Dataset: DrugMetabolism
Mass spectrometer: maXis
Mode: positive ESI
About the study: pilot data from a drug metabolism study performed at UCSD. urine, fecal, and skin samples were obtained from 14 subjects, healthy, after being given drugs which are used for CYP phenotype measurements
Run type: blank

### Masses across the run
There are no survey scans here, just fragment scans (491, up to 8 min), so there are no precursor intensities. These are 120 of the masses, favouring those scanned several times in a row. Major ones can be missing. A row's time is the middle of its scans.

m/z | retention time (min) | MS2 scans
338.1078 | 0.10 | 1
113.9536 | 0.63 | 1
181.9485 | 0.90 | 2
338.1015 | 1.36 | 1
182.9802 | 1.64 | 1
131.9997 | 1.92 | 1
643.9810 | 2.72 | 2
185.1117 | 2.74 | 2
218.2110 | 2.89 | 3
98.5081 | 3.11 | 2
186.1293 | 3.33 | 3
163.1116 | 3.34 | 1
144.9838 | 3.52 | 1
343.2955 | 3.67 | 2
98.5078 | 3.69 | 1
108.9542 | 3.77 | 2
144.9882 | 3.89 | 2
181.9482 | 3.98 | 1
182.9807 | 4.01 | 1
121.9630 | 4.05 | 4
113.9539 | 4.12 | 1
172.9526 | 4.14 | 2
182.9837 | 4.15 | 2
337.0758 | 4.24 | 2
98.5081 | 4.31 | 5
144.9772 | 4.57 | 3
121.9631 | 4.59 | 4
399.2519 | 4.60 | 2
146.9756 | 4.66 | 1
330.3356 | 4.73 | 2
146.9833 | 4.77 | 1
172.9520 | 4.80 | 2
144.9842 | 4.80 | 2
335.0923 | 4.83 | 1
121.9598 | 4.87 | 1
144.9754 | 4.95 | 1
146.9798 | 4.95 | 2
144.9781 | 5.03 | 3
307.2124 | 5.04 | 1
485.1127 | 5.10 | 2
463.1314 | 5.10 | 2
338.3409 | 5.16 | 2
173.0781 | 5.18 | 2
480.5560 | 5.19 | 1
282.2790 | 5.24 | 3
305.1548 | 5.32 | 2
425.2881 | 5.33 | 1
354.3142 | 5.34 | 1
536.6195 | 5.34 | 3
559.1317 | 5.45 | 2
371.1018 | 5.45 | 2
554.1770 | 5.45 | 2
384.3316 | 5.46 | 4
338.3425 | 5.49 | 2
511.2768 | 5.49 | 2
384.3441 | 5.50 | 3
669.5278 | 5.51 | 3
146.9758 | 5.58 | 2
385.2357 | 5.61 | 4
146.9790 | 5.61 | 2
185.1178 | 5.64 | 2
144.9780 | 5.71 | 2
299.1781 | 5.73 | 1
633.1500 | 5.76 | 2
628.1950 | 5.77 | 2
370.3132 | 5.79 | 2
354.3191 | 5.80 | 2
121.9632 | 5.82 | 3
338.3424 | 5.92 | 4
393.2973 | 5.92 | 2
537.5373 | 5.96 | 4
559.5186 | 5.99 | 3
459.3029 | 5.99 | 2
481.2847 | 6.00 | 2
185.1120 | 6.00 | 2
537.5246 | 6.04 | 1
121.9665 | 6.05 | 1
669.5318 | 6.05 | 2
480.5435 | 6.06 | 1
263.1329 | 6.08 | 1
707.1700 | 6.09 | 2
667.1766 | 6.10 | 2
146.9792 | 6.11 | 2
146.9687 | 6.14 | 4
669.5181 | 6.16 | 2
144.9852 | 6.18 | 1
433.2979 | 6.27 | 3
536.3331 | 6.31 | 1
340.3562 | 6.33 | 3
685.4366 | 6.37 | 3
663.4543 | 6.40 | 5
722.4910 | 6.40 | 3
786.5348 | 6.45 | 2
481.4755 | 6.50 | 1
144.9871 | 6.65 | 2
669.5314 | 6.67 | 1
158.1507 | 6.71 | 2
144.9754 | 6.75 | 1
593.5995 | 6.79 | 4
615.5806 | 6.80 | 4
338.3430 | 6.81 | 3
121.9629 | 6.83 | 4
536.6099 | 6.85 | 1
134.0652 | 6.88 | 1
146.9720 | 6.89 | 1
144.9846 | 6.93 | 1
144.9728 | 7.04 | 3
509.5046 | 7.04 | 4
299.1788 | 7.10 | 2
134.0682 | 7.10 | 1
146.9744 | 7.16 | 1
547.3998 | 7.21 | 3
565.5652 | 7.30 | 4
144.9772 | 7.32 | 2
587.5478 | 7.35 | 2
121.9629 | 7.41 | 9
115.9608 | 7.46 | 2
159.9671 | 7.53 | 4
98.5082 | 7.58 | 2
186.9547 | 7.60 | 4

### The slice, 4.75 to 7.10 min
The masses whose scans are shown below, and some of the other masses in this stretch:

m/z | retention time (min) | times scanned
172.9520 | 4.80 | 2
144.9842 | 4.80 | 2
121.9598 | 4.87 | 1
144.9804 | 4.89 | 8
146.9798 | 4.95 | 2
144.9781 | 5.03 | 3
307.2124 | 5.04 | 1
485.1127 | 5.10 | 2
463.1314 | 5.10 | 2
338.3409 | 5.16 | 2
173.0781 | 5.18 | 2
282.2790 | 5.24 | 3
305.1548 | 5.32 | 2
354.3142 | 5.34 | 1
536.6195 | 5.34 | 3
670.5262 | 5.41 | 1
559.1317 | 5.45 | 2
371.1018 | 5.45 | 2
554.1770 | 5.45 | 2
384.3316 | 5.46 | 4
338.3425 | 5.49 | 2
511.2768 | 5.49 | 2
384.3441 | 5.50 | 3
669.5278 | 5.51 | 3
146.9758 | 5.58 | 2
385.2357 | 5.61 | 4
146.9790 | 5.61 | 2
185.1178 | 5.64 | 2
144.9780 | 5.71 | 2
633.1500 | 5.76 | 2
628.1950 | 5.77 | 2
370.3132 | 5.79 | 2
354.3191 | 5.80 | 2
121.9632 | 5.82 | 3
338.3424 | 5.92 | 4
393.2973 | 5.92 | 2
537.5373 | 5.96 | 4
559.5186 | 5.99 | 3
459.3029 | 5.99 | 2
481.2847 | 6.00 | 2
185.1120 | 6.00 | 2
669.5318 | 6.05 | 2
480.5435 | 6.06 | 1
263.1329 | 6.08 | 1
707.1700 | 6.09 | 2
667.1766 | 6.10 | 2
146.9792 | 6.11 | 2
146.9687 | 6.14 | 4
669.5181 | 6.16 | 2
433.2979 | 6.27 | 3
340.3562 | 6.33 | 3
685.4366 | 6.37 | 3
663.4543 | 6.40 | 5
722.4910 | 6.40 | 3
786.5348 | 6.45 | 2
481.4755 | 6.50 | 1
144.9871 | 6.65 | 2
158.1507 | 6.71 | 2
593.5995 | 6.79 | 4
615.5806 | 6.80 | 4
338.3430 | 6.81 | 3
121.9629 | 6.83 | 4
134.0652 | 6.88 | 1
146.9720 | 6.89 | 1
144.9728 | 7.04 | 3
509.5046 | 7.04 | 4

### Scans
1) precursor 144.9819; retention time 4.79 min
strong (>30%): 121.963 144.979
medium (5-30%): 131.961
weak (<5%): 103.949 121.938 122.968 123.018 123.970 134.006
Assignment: Likely inorganic or metal-containing ion. Confidence 0.80.

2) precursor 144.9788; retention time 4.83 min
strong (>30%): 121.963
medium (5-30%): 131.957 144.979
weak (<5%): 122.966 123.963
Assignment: Likely inorganic or metal-containing ion. Confidence 0.80.

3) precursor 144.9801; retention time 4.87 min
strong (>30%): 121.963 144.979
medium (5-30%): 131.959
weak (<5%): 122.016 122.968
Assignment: Likely inorganic or metal-containing ion. Confidence 0.80.

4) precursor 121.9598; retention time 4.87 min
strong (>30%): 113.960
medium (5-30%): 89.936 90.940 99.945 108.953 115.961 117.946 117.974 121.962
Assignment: Likely inorganic or metal-containing ion. Confidence 0.80.

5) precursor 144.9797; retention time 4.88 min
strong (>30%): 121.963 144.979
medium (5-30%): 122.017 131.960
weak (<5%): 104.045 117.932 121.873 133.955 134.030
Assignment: Likely inorganic or metal-containing ion. This scan alone may not settle the call. Confidence 0.78.

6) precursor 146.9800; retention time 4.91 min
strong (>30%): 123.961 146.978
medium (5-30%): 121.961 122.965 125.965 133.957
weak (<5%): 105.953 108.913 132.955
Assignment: Likely inorganic or metal-containing ion. Confidence 0.80.

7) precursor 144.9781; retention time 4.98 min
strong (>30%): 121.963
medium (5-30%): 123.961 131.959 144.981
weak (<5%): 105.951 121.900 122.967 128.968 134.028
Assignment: Likely inorganic or metal-containing ion. Confidence 0.80.

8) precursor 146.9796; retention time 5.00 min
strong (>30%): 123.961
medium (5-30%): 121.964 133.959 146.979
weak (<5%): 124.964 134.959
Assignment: Likely inorganic or metal-containing ion. Confidence 0.80.

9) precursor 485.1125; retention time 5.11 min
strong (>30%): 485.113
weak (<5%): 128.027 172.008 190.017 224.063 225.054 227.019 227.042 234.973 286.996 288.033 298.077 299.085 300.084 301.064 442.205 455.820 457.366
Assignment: Ion formula C23H21F3N2NaO3S+; adduct and structure open. Another ion of the same compound would help confirm this. Confidence 0.90.
Assigned peaks:
  128.027 C4H5F2NNa+
  485.113 C23H21F3N2NaO3S+ precursor

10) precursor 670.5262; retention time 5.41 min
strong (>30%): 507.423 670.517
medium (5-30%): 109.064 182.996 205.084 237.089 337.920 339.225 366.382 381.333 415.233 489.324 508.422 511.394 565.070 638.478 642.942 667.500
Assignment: Ranked ion formulas (unconfirmed): C38H72NO8+, score 0.41.

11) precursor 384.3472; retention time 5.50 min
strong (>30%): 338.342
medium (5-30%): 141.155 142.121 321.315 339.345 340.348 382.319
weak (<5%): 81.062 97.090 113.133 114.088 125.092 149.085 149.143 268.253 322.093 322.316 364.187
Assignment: Ion formula C23H46NO3+; adduct and structure open. Confidence 0.93.
Assigned peaks:
  113.133 C8H17+
  142.121 C8H16NO+
  321.315 C22H41O+ (CH5NO2 lost)
  338.342 C22H44NO+ (CH2O2 lost)

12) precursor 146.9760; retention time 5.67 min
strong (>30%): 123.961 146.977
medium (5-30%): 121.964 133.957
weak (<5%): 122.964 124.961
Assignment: Likely inorganic or metal-containing ion. Confidence 0.80.

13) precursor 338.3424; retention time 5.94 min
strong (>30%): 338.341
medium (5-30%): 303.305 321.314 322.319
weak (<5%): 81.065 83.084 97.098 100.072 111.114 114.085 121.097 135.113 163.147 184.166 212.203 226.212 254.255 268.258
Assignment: Ion formula C22H44NO+; adduct and structure open. Confidence 0.98. Likely class: Fatty Acyls.
Assigned peaks:
  83.084 C6H11+
  163.147 C12H19+
  303.305 C22H39+ (H2O + NH3 lost)
  321.314 C22H41O+ (NH3 lost)
  338.341 C22H44NO+ precursor

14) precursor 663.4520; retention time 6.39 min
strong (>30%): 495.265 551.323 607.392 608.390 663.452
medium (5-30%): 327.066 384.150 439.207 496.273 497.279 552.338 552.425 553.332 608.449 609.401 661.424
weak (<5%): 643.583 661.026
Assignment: C42H63O4P, [M+H]+: Tris(2,4-di-tert-butylphenyl)phosphate or an isomer (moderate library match). CC(C)(C)c1ccc(OP(=O)(Oc2ccc(C(C)(C)C)cc2C(C)(C)C)Oc2ccc(C(C)(C)C)cc2C(C)(C)C)c(C(C)(C)C)c1. Compound class: Organic acids and derivatives / Organic phosphoric acids and derivatives.
Assigned peaks:
  495.265 C30H40O4P+ (C12H24 lost)
  607.392 C38H56O4P+ (C4H8 lost)
  609.401 C38H58O4P+ (C4H6 lost)
  663.452 C42H64O4P+ precursor

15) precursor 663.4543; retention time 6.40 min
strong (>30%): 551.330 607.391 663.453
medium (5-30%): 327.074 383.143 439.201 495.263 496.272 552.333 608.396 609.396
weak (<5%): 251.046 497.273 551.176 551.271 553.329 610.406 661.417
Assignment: Tris(2,4-di-tert-butylphenyl)phosphate, C42H63O4P, [M+H]+, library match (level 2). SMILES CC(C)(C)c1ccc(OP(=O)(Oc2ccc(C(C)(C)C)cc2C(C)(C)C)Oc2ccc(C(C)(C)C)cc2C(C)(C)C)c(C(C)(C)C)c1. (Organic acids and derivatives > Organic phosphoric acids and derivatives).
Assigned peaks:
  327.074 C18H16O4P+
  439.201 C26H32O4P+
  495.263 C30H40O4P+ (C12H24 lost)
  551.330 C34H48O4P+ (C8H16 lost)
  607.391 C38H56O4P+ (C4H8 lost)
  663.453 C42H64O4P+ precursor

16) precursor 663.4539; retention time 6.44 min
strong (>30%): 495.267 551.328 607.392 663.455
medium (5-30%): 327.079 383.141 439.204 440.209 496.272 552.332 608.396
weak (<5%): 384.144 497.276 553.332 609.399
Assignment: [M+H]+, C42H63O4P, CC(C)(C)c1ccc(OP(=O)(Oc2ccc(C(C)(C)C)cc2C(C)(C)C)Oc2ccc(C(C)(C)C)cc2C(C)(C)C)c(C(C)(C)C)c1, Tris(2,4-di-tert-butylphenyl)phosphate [level 2]. Compound class: Organic acids and derivatives / Organic phosphoric acids and derivatives.
Assigned peaks:
  383.141 C22H24O4P+
  439.204 C26H32O4P+
  495.267 C30H40O4P+ (C12H24 lost)
  551.328 C34H48O4P+ (C8H16 lost)
  607.392 C38H56O4P+ (C4H8 lost)
  663.455 C42H64O4P+ precursor

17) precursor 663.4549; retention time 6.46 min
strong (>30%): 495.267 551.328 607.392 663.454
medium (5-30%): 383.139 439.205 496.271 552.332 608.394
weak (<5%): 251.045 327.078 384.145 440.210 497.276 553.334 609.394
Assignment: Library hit: Tris(2,4-di-tert-butylphenyl)phosphate; C42H63O4P; [M+H]+; CC(C)(C)c1ccc(OP(=O)(Oc2ccc(C(C)(C)C)cc2C(C)(C)C)Oc2ccc(C(C)(C)C)cc2C(C)(C)C)c(C(C)(C)C)c1. Belongs to Organic phosphoric acids and derivatives.
Assigned peaks:
  383.139 C22H24O4P+
  439.205 C26H32O4P+
  495.267 C30H40O4P+ (C12H24 lost)
  551.328 C34H48O4P+ (C8H16 lost)
  607.392 C38H56O4P+ (C4H8 lost)
  663.454 C42H64O4P+ precursor

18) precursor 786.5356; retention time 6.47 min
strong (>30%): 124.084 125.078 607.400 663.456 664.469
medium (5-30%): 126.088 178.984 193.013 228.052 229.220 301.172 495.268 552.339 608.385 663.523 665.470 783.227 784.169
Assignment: Tentative composition C42H77NO10P+. This scan alone may not settle the call. Confidence 0.71.
Assigned peaks:
  193.013 C9H5O5+
  495.268 C23H44O9P+
  552.339 C30H51NO6P+
  607.400 C31H60O9P+ (C11H17NO lost)
  608.385 C30H59NO9P+ (C12H18O lost)
  663.456 C35H68O9P+ (C7H9NO lost)

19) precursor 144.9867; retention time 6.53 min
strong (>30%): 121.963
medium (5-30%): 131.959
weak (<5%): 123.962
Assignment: Likely inorganic or metal-containing ion. Confidence 0.80.

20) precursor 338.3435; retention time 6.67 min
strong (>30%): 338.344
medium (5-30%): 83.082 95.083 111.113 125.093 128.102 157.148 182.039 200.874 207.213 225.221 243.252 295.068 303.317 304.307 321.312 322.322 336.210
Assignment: Tentative composition C22H44NO+. This scan alone may not settle the call.

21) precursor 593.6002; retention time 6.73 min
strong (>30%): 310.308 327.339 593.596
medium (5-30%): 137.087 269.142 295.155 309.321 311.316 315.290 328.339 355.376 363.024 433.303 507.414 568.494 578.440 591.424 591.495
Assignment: Tentative composition C38H77N2O2+. Confidence 0.58.
Chance of each structure for C38H76N2O2 [M+H]+:
  CCCCCCCCCCCCCCCCCC(=O)NCCNC(=O)CCCCCCCCCCCCCCCCC: 43%
  other: 57%
Assigned peaks:
  310.308 C20H40NO+
  593.596 C38H77N2O2+ precursor

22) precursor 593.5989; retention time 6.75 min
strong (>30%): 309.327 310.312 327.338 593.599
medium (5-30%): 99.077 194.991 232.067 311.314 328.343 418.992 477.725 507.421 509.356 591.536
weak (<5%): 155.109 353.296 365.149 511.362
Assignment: Tentatively CCCCCCCCCCCCCCCCCC(=O)NCCNC(=O)CCCCCCCCCCCCCCCCC or a related isomer (C38H76N2O2, [M+H]+). Confidence 0.51. Likely class: Fatty Acyls.
Chance of each structure for C38H76N2O2 [M+H]+:
  CCCCCCCCCCCCCCCCCC(=O)NCCNC(=O)CCCCCCCCCCCCCCCCC: 40%
  other: 60%
Assigned peaks:
  309.327 C20H41N2+
  310.312 C20H40NO+
  327.338 C20H43N2O+
  593.599 C38H77N2O2+ precursor

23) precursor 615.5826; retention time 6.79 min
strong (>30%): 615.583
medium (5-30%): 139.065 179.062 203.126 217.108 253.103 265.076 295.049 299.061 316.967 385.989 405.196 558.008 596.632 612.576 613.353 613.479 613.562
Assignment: Comes out with scan 22, and together they fit one molecule, C38H76N2O2, as [M+H]+ there and [M+Na]+ here. So this ion is probably C38H76N2NaO2+.

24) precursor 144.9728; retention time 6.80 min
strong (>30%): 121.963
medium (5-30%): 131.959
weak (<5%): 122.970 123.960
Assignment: Likely inorganic or metal-containing ion. This scan alone may not settle the call. Confidence 0.68.

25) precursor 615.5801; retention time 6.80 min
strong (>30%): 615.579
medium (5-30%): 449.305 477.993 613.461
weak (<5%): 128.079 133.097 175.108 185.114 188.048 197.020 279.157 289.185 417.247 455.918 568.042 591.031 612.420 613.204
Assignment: Appears at about the same time as scan 22, and together they fit one molecule, C38H76N2O2, as [M+H]+ there and [M+Na]+ here. The ion is then C38H76N2NaO2+.

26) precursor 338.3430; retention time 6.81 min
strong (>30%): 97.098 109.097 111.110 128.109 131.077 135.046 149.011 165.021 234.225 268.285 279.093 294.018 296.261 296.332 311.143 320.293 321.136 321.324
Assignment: Tentative composition C22H44NO+. This scan alone may not settle the call.

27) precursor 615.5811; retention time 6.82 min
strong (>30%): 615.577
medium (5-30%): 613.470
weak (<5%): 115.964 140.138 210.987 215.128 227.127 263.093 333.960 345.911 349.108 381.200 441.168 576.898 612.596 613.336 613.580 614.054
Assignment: Appears at about the same time as scan 22, and the two masses fit one molecule, C38H76N2O2, as [M+H]+ there and [M+Na]+ here. That would make the ion C38H76N2NaO2+.

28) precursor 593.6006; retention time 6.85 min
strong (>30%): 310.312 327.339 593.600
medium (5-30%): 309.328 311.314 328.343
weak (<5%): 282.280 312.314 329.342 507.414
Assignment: Tentatively CCCCCCCCCCCCCCCCCC(=O)NCCNC(=O)CCCCCCCCCCCCCCCCC or a related isomer (C38H76N2O2, [M+H]+). Confidence 0.52. Likely class: Fatty Acyls.
Chance of each structure for C38H76N2O2 [M+H]+:
  CCCCCCCCCCCCCCCCCC(=O)NCCNC(=O)CCCCCCCCCCCCCCCCC: 44%
  other: 56%
Assigned peaks:
  309.328 C20H41N2+
  310.312 C20H40NO+
  327.339 C20H43N2O+
  593.600 C38H77N2O2+ precursor

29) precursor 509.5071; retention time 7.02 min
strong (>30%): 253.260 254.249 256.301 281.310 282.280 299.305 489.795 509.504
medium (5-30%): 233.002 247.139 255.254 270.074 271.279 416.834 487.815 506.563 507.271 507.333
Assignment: Tentative composition C32H65N2O2+. This scan alone may not settle the call.

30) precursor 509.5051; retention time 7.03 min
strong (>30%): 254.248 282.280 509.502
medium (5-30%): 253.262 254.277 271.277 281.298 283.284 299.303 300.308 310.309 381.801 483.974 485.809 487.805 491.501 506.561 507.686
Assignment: Ion formula C32H65N2O2+; adduct and structure open. This scan alone may not settle the call.

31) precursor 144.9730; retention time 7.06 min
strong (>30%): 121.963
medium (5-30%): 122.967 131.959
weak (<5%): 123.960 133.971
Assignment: Likely inorganic or metal-containing ion. Confidence 0.80.

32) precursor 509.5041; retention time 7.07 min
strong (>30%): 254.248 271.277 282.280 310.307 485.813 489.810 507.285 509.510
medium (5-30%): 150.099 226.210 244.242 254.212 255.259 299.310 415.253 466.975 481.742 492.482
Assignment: Ion formula C32H65N2O2+; adduct and structure open. This scan alone may not settle the call.

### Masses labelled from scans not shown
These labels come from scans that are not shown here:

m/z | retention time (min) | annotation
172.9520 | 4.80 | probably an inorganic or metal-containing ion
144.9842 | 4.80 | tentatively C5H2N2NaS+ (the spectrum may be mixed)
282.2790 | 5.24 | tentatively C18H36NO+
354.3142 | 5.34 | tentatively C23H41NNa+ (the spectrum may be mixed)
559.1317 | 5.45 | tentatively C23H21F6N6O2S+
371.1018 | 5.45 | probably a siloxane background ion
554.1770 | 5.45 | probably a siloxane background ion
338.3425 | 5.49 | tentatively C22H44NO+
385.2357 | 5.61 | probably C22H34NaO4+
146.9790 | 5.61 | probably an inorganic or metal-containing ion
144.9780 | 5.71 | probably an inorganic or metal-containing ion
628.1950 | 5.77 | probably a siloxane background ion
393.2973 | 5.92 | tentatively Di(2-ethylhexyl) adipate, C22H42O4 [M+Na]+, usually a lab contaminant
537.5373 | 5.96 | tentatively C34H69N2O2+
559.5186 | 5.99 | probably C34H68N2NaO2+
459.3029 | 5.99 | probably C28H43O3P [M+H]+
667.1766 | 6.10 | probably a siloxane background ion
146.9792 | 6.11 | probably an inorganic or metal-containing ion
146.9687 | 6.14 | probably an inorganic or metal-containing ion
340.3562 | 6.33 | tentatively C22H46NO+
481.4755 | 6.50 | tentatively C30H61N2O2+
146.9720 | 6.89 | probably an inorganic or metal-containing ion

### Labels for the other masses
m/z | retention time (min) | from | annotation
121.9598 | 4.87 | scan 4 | probably an inorganic or metal-containing ion
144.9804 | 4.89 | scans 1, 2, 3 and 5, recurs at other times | probably an inorganic or metal-containing ion (perhaps background, or a peak's tail)
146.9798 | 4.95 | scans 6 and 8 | probably an inorganic or metal-containing ion
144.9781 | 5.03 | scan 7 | probably an inorganic or metal-containing ion
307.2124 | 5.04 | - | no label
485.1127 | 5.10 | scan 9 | probably C23H21F3N2NaO3S+
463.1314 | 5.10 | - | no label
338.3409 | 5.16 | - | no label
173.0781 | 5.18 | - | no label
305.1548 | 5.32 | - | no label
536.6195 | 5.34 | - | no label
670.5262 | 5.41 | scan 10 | no label
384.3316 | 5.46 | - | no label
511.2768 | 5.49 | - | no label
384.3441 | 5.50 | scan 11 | C23H46NO3+
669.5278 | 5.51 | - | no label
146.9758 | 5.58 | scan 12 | probably an inorganic or metal-containing ion
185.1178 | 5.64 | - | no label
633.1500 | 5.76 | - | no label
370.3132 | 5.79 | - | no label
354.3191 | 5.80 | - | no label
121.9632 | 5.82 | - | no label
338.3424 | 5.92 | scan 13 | C22H44NO+
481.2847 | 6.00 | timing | probably [M+Na]+ of the molecule that gives 459.3029 (C28H43O3P)
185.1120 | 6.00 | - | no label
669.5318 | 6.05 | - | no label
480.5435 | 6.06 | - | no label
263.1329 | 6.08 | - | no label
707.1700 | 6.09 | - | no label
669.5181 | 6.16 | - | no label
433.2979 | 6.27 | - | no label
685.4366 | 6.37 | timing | probably [M+Na]+ of the molecule that gives 663.4543 (putatively Tris(2,4-di-tert-butylphenyl)phosphate), usually a lab contaminant
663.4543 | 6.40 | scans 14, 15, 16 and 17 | putatively Tris(2,4-di-tert-butylphenyl)phosphate, C42H63O4P [M+H]+, usually a lab contaminant
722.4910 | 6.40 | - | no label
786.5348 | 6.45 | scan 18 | tentatively C42H77NO10P+
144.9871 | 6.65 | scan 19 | probably an inorganic or metal-containing ion
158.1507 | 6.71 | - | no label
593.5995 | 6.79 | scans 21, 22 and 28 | tentatively CCCCCCCCCCCCCCCCCC(=O)NCCNC(=O)CCCCCCCCCCCCCCCCC or an isomer, C38H76N2O2 [M+H]+, usually a lab contaminant
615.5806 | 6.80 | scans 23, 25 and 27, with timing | probably [M+Na]+ of the molecule that gives 593.5995 (C38H76N2O2), usually a lab contaminant
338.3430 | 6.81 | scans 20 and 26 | tentatively C22H44NO+
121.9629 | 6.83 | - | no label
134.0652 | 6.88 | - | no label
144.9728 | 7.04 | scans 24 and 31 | probably an inorganic or metal-containing ion
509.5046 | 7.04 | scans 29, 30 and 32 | tentatively C32H65N2O2+

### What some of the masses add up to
- At 5.99 min, 2 masses probably come from one molecule, C28H43O3P: 459.3029 [M+H]+ and 481.2847 [M+Na]+.
- At 6.40 min, 2 masses probably come from one molecule, putatively Tris(2,4-di-tert-butylphenyl)phosphate (C42H63O4P), usually a lab contaminant: 663.4543 [M+H]+ and 685.4366 [M+Na]+.
- At 6.79 min, 2 masses probably come from one molecule, tentatively CCCCCCCCCCCCCCCCCC(=O)NCCNC(=O)CCCCCCCCCCCCCCCCC or an isomer (C38H76N2O2), usually a lab contaminant: 593.5995 [M+H]+ and 615.5806 [M+Na]+.